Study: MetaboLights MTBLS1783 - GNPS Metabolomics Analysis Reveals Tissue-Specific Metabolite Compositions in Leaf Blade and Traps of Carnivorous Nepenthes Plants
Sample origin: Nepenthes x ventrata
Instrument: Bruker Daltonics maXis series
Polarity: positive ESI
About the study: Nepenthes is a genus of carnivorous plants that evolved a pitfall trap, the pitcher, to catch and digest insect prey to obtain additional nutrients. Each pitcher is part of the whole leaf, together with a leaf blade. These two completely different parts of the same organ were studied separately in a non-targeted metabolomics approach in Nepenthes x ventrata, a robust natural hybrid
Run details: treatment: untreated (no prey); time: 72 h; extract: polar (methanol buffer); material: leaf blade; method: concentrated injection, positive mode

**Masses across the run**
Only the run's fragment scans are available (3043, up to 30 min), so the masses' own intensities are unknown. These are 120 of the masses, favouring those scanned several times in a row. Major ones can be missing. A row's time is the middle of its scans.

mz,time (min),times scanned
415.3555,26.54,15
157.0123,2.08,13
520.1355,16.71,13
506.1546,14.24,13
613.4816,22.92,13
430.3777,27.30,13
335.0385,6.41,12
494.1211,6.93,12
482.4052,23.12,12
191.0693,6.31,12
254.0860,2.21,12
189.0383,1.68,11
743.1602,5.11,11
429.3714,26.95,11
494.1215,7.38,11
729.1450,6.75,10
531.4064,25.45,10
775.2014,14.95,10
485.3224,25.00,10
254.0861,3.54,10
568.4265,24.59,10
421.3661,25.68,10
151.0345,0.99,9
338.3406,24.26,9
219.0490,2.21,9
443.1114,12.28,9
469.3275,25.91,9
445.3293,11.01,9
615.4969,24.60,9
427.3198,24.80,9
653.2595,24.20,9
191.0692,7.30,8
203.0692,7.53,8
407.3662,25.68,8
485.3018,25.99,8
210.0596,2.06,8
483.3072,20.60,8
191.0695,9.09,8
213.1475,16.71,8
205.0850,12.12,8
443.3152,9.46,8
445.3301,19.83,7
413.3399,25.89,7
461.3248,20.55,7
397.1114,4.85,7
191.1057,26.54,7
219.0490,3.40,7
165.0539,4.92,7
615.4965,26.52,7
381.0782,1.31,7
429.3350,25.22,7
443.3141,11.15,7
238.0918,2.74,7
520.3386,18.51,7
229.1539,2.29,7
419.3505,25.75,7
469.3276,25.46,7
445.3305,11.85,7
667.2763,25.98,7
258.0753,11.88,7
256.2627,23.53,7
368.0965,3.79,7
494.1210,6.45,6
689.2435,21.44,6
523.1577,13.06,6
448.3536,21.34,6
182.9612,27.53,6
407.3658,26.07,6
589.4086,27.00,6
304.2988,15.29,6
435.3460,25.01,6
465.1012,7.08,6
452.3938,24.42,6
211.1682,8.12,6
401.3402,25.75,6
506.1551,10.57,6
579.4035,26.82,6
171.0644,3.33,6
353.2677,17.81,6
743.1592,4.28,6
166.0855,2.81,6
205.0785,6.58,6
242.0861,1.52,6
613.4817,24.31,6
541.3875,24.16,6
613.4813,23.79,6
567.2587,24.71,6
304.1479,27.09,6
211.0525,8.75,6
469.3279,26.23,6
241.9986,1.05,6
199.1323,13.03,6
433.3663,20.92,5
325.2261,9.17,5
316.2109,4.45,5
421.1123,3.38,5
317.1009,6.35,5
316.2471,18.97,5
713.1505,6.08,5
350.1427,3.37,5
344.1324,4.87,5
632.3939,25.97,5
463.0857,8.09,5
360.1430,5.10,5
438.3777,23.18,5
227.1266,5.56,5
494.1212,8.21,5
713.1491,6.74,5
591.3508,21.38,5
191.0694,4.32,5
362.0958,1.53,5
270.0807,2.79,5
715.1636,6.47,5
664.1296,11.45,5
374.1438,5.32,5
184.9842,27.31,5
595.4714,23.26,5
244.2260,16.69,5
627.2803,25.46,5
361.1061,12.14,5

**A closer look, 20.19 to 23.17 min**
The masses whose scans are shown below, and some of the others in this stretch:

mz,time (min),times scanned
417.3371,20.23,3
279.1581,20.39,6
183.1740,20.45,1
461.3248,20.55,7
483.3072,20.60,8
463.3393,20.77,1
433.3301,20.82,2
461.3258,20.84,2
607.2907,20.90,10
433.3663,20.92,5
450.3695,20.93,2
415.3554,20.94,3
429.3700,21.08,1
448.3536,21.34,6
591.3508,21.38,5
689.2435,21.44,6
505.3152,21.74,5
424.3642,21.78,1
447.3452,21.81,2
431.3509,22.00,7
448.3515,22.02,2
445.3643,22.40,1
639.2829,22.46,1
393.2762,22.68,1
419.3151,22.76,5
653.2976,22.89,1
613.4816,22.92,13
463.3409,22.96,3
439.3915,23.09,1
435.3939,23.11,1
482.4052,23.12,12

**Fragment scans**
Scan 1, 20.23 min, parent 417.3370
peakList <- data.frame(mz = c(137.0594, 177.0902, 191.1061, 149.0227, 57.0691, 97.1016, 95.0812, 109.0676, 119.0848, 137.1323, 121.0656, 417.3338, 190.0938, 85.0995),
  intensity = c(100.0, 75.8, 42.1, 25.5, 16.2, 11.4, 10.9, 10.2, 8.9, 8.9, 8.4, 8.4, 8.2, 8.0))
Tentative formulas, best first: C24H49O3S+ 0.15. By mass alone: 137.1323 C10H17+, 119.0848 C9H11+, 57.0691 C4H9+.

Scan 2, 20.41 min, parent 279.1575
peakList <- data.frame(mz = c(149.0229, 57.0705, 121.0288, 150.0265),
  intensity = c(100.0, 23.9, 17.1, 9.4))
C16H23O4+; most likely C16H22O4 as [M+H]+. No structure assigned. This scan alone may not settle the call. Estimated probability 0.83.
Peak formulas, by exact mass: 57.0705 = C4H9+ | 121.0288 = C7H5O2+ | 149.0229 = C8H5O3+
Candidates for C16H22O4 [M+H]+, with the chance of each: Dibutyl phthalate, CCCCOC(=O)c1ccccc1C(=O)OCCCC: 0.15 | Diisobutyl phthalate, CC(C)COC(=O)c1ccccc1C(=O)OCC(C)C: 0.09 | Octyl hydrogen phthalate, CCCCCCCCOC(=O)c1ccccc1C(=O)O: 0.05 | not listed: 0.71

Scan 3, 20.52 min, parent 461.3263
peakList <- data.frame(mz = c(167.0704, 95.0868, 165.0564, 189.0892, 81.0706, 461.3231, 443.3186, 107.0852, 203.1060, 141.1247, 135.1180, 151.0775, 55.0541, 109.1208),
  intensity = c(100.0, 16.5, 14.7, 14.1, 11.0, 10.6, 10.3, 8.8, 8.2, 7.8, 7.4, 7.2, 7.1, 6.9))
Ion formula C28H45O5+; adduct and structure open. This scan alone may not settle the call. Estimated probability 0.93.
Peak formulas, by exact mass: 55.0541 = C4H7+ | 107.0852 = C8H11+ | 167.0704 = C9H11O3+ | 203.1060 = C13H15O2+ | 461.3231 = C28H45O5+ (precursor)

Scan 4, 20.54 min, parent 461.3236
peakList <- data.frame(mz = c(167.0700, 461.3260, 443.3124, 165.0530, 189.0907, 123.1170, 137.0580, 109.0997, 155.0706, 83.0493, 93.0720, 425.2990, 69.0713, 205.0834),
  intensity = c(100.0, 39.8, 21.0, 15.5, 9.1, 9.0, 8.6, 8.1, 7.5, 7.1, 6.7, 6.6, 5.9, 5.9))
Ion formula C28H45O5+; adduct and structure open. Estimated probability 0.94.
Peak formulas, by exact mass: 83.0493 = C5H7O+ | 123.1170 = C9H15+ | 155.0706 = C8H11O3+ | 165.0530 = C9H9O3+ | 167.0700 = C9H11O3+ | 189.0907 = C12H13O2+ | 443.3124 = C28H43O4+ loss of H2O | 461.3260 = C28H45O5+ (precursor)

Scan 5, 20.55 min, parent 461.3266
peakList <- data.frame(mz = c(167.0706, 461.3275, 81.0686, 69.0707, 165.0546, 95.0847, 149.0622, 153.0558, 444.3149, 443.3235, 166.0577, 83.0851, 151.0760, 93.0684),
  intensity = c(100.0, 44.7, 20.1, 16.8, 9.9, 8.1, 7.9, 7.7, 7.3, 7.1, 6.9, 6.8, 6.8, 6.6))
Ion formula probably C28H45O5+. This scan alone may not settle the call. Estimated probability 0.89.
Peak formulas, by exact mass: 81.0686 = C6H9+ | 83.0851 = C6H11+ | 95.0847 = C7H11+ | 165.0546 = C9H9O3+ | 167.0706 = C9H11O3+ | 461.3275 = C28H45O5+ (precursor)

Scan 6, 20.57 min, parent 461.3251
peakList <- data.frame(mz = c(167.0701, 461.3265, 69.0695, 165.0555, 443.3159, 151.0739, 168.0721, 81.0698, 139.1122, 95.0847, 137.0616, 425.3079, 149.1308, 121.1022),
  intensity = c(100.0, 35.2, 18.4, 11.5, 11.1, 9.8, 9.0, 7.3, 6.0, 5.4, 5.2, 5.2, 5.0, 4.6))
Ion formula C28H45O5+; adduct and structure open. This scan alone may not settle the call. Estimated probability 0.93.
Peak formulas, by exact mass: 69.0695 = C5H9+ | 81.0698 = C6H9+ | 95.0847 = C7H11+ | 151.0739 = C9H11O2+ | 167.0701 = C9H11O3+ | 443.3159 = C28H43O4+ loss of H2O | 461.3265 = C28H45O5+ (precursor)

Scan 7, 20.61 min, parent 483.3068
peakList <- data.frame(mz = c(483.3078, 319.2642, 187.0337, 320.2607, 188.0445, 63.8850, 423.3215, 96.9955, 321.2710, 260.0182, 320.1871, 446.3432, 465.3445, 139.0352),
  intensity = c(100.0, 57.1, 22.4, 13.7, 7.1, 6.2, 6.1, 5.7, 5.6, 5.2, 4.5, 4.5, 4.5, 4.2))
Ion formula C28H44NaO5+; adduct and structure open. Another ion of the same compound would help confirm this.

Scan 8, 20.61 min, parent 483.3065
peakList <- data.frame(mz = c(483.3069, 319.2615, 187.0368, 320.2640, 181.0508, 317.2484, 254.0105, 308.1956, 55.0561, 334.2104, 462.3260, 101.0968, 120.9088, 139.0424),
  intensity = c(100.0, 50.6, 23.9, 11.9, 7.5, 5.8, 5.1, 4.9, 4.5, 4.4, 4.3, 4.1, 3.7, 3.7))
Ion formula C28H44NaO5+; adduct and structure open. Another ion of the same compound would help confirm this.

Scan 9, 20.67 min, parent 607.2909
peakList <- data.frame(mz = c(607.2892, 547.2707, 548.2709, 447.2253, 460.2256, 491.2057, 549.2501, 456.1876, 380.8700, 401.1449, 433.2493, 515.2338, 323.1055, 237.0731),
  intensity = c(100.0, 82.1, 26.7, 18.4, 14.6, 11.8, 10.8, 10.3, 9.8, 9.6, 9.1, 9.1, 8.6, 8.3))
Ion formula probably C36H39N4O5+. This scan alone may not settle the call.

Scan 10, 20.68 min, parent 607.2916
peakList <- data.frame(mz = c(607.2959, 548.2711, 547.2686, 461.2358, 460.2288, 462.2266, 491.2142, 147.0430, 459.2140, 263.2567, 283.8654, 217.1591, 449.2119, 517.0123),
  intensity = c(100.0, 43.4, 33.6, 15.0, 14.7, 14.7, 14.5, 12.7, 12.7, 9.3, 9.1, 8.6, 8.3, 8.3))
Neutral losses: C6H10O4 to 461.2358.

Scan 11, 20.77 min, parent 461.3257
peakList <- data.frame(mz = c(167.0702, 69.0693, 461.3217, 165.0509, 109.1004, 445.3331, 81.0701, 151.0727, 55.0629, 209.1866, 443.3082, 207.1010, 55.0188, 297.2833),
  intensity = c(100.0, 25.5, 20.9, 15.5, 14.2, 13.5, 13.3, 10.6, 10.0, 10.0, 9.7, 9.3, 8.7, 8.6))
Ion formula probably C28H45O5+. This scan alone may not settle the call. Estimated probability 0.69.
Peak formulas, by exact mass: 69.0693 = C5H9+ | 81.0701 = C6H9+ | 109.1004 = C8H13+ | 167.0702 = C9H11O3+ | 207.1010 = C12H15O3+ | 461.3217 = C28H45O5+ (precursor)

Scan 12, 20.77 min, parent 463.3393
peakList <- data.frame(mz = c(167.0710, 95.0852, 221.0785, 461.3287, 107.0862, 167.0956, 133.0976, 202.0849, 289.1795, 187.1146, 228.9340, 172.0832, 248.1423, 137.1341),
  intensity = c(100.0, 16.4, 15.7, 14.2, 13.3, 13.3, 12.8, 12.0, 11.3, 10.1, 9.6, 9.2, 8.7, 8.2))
Ion formula probably C28H47O5+.

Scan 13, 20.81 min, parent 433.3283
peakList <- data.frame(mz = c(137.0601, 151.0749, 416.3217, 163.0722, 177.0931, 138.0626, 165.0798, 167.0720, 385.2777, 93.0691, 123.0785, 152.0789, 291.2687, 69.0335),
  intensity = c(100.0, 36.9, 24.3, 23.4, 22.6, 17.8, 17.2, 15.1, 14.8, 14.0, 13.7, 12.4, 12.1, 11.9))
Ion formula probably C27H45O4+.

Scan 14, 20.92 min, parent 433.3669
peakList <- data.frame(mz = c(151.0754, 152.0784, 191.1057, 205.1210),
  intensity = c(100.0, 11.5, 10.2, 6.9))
C28H49O3+; most likely C28H48O3 as [M+H]+. No structure assigned. Estimated probability 0.96.
Peak formulas, by exact mass: 151.0754 = C9H11O2+ | 191.1057 = C12H15O2+ | 205.1210 = C13H17O2+

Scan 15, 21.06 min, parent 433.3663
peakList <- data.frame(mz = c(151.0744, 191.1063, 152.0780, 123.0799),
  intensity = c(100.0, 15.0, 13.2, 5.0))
C28H49O3+; most likely C28H48O3 as [M+H]+. No structure assigned. Estimated probability 0.91. Likely class: Prenol lipids.
Peak formulas, by exact mass: 123.0799 = C8H11O+ | 151.0744 = C9H11O2+ | 191.1063 = C12H15O2+

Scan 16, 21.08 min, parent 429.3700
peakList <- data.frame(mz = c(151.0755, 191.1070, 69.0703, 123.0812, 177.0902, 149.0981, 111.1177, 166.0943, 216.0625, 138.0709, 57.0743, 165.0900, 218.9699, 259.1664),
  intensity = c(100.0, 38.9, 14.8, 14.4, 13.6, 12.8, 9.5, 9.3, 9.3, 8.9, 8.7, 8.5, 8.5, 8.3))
Ion formula C29H49O2+; adduct and structure open. Estimated probability 0.91.
Peak formulas, by exact mass: 69.0703 = C5H9+ | 151.0755 = C9H11O2+ | 165.0900 = C10H13O2+ | 177.0902 = C11H13O2+

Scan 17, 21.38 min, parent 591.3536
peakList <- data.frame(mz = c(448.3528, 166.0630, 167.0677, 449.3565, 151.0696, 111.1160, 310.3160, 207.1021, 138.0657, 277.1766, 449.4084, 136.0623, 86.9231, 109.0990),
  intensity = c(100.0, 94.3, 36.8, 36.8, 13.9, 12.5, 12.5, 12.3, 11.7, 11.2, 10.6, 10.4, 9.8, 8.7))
By mass alone: 138.0657 C6H8N3O+, 111.1160 C8H15+.

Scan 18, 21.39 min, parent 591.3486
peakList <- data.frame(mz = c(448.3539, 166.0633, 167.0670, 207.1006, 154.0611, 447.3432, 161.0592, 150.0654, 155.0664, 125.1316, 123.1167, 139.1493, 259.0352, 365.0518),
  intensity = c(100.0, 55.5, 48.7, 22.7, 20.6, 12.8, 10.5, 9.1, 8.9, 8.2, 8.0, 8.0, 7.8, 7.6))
By mass alone: 125.1316 C9H17+, 123.1167 C9H15+.

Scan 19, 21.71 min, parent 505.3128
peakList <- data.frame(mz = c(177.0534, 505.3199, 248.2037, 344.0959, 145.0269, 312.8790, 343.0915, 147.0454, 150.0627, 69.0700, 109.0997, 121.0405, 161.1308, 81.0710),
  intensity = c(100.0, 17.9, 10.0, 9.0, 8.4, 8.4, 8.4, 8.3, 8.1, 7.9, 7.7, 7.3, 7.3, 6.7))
Ion formula probably C29H45O7+. Estimated probability 0.61.
Peak formulas, by exact mass: 69.0700 = C5H9+ | 109.0997 = C8H13+ | 145.0269 = C9H5O2+ | 161.1308 = C12H17+ | 177.0534 = C10H9O3+ | 505.3199 = C29H45O7+ (precursor)

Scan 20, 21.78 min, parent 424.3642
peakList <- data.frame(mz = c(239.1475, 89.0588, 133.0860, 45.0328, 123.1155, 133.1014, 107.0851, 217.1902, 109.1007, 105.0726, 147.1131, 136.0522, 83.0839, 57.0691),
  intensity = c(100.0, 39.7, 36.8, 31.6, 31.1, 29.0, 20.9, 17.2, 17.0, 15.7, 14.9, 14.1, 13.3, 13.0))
By mass alone: 133.1014 C10H13+, 133.0860 C6H13O3+, 109.1007 C8H13+, 107.0851 C8H11+, 89.0588 C4H9O2+, 57.0691 C4H9+, 45.0328 C2H5O+.

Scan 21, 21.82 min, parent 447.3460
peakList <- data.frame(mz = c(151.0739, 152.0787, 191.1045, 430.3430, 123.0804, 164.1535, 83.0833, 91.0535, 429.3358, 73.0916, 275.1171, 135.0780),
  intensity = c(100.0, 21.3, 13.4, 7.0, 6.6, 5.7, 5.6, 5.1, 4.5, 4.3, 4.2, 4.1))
Ion formula C28H47O4+; adduct and structure open. Estimated probability 0.91.
Peak formulas, by exact mass: 91.0535 = C7H7+ | 123.0804 = C8H11O+ | 151.0739 = C9H11O2+ | 429.3358 = C28H45O3+ loss of H2O
Candidates for C28H46O4 [M+H]+, with the chance of each: 13'-Carboxy-gamma-tocopherol, Cc1c(O)cc2c(c1C)OC(C)(CCCC(C)CCCC(C)CCCC(C)C(=O)O)CC2: 0.14 | not listed: 0.86

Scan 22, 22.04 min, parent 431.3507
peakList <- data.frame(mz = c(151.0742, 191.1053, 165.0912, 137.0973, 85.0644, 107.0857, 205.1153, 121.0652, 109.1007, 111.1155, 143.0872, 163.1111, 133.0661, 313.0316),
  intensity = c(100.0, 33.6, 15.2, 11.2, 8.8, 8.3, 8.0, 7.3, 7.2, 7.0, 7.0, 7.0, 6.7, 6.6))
Ion formula C28H47O3+; adduct and structure open. Estimated probability 0.93.
Peak formulas, by exact mass: 85.0644 = C5H9O+ | 107.0857 = C8H11+ | 109.1007 = C8H13+ | 111.1155 = C8H15+ | 121.0652 = C8H9O+ | 151.0742 = C9H11O2+ | 163.1111 = C11H15O+ | 165.0912 = C10H13O2+ | 191.1053 = C12H15O2+

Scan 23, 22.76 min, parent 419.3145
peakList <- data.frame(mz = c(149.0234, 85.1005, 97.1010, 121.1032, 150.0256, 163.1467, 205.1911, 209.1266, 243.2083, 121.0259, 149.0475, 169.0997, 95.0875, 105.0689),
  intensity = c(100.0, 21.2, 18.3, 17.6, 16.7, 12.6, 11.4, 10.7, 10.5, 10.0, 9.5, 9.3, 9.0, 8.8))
Ion formula C26H43O4+; adduct and structure open. Estimated probability 0.99.
Peak formulas, by exact mass: 85.1005 = C6H13+ | 97.1010 = C7H13+ | 105.0689 = C8H9+ | 149.0234 = C8H5O3+ | 163.1467 = C12H19+ | 169.0997 = C13H13+
Candidates for C26H42O4 [M+H]+, with the chance of each: Diisononyl phthalate, CC(C)CCCCCCOC(=O)c1ccccc1C(=O)OCCCCCCC(C)C: 0.07 | Octyl decyl phthalate, CCCCCCCCCCOC(=O)c1ccccc1C(=O)OCCCCCCCC: 0.04 | not listed: 0.89

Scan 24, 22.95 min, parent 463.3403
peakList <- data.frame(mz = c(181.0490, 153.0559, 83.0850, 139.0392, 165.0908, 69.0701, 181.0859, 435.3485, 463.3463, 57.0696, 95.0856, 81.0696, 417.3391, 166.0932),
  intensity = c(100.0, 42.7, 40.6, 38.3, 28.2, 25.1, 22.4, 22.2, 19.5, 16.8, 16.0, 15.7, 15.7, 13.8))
C28H47O5+; most likely C28H46O5 as [M+H]+. No structure assigned. Estimated probability 0.91.
Peak formulas, by exact mass: 57.0696 = C4H9+ | 69.0701 = C5H9+ | 81.0696 = C6H9+ | 83.0850 = C6H11+ | 95.0856 = C7H11+ | 139.0392 = C7H7O3+ | 165.0908 = C10H13O2+ | 181.0490 = C9H9O4+ | 181.0859 = C10H13O3+
Candidates for C28H46O5 [M+H]+, with the chance of each: CCCCCCCCCCCCCCCCCC1(O)CC(=O)c2c(O)c(C)c(O)c(C)c2O1 (in silico): 0.13 | Cc1c(O)c(C)c2c(c1O)C(=O)CC(CCCCCCCCCCCCCCCCCO)O2 (in silico): 0.03 | not listed: 0.84

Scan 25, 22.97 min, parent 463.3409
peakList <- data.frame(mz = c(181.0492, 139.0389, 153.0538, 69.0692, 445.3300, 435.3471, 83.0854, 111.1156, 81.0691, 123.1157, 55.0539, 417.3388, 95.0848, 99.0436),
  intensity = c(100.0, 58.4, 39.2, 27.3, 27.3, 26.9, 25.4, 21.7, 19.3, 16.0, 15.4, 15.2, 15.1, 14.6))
Ion formula C28H47O5+; adduct and structure open. Estimated probability 0.98.
Peak formulas, by exact mass: 55.0539 = C4H7+ | 69.0692 = C5H9+ | 81.0691 = C6H9+ | 83.0854 = C6H11+ | 95.0848 = C7H11+ | 99.0436 = C5H7O2+ | 111.1156 = C8H15+ | 123.1157 = C9H15+ | 139.0389 = C7H7O3+ | 153.0538 = C8H9O3+ | 181.0492 = C9H9O4+ | 435.3471 = C27H47O4+ loss of CO | 445.3300 = C28H45O4+ loss of H2O

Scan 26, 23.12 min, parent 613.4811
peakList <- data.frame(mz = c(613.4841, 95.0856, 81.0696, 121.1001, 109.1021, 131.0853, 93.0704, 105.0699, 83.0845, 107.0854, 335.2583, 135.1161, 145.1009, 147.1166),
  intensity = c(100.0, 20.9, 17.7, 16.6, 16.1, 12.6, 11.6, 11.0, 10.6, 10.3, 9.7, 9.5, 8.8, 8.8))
Tentative: DG 18:3_18:3 (C39H64O5, [M+H]+).
Peak formulas, by exact mass: 81.0696 = C6H9+ | 83.0845 = C6H11+ | 93.0704 = C7H9+ | 95.0856 = C7H11+ | 105.0699 = C8H9+ | 107.0854 = C8H11+ | 121.1001 = C9H13+ | 131.0853 = C10H11+ | 135.1161 = C10H15+ | 145.1009 = C11H13+ | 147.1166 = C11H15+ | 613.4841 = C39H65O5+ (precursor)

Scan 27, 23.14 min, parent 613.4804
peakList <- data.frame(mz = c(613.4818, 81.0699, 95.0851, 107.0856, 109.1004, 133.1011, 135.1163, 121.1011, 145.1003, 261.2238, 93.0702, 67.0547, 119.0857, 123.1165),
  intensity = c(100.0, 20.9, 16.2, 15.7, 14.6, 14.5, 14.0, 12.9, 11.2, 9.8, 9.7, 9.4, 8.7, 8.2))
C39H65O5+; most likely C39H64O5 as [M+H]+. No structure assigned. Estimated probability 0.93. Likely class: Glycerolipids.
Peak formulas, by exact mass: 67.0547 = C5H7+ | 81.0699 = C6H9+ | 93.0702 = C7H9+ | 95.0851 = C7H11+ | 107.0856 = C8H11+ | 109.1004 = C8H13+ | 119.0857 = C9H11+ | 121.1011 = C9H13+ | 123.1165 = C9H15+ | 133.1011 = C10H13+ | 135.1163 = C10H15+ | 145.1003 = C11H13+ | 613.4818 = C39H65O5+ (precursor)

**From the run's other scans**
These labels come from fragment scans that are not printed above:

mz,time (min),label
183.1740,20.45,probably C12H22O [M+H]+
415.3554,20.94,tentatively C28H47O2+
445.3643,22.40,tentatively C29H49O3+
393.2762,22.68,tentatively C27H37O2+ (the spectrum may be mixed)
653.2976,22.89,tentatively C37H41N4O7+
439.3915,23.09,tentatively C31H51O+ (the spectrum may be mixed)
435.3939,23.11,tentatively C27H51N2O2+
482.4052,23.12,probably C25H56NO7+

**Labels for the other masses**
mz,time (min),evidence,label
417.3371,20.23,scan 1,unassigned
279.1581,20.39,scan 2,probably C16H22O4 [M+H]+
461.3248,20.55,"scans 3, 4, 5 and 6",probably C28H45O5+
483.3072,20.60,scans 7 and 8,probably C28H44NaO5+
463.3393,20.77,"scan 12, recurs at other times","tentatively C28H47O5+ (perhaps background, or a peak's tail)"
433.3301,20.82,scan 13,tentatively C27H45O4+
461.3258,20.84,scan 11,tentatively C28H45O5+
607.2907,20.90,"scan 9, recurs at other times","tentatively C36H39N4O5+ (perhaps background, or a peak's tail)"
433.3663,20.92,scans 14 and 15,probably C28H48O3 [M+H]+
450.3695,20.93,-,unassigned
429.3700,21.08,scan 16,C29H49O2+
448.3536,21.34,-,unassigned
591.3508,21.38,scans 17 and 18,unassigned
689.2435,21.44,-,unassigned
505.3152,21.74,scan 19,tentatively C29H45O7+
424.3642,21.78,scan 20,unassigned
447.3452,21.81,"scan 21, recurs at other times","C28H47O4+ (perhaps background, or a peak's tail)"
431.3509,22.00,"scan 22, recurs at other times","C28H47O3+ (perhaps background, or a peak's tail)"
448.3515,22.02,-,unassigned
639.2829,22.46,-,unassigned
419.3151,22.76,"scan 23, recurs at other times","C26H43O4+ (perhaps background, or a peak's tail)"
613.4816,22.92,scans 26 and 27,"tentatively DG 18:3_18:3 or an isomer, C39H64O5 [M+H]+"
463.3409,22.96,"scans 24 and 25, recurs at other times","probably C28H46O5 [M+H]+ (perhaps background, or a peak's tail)"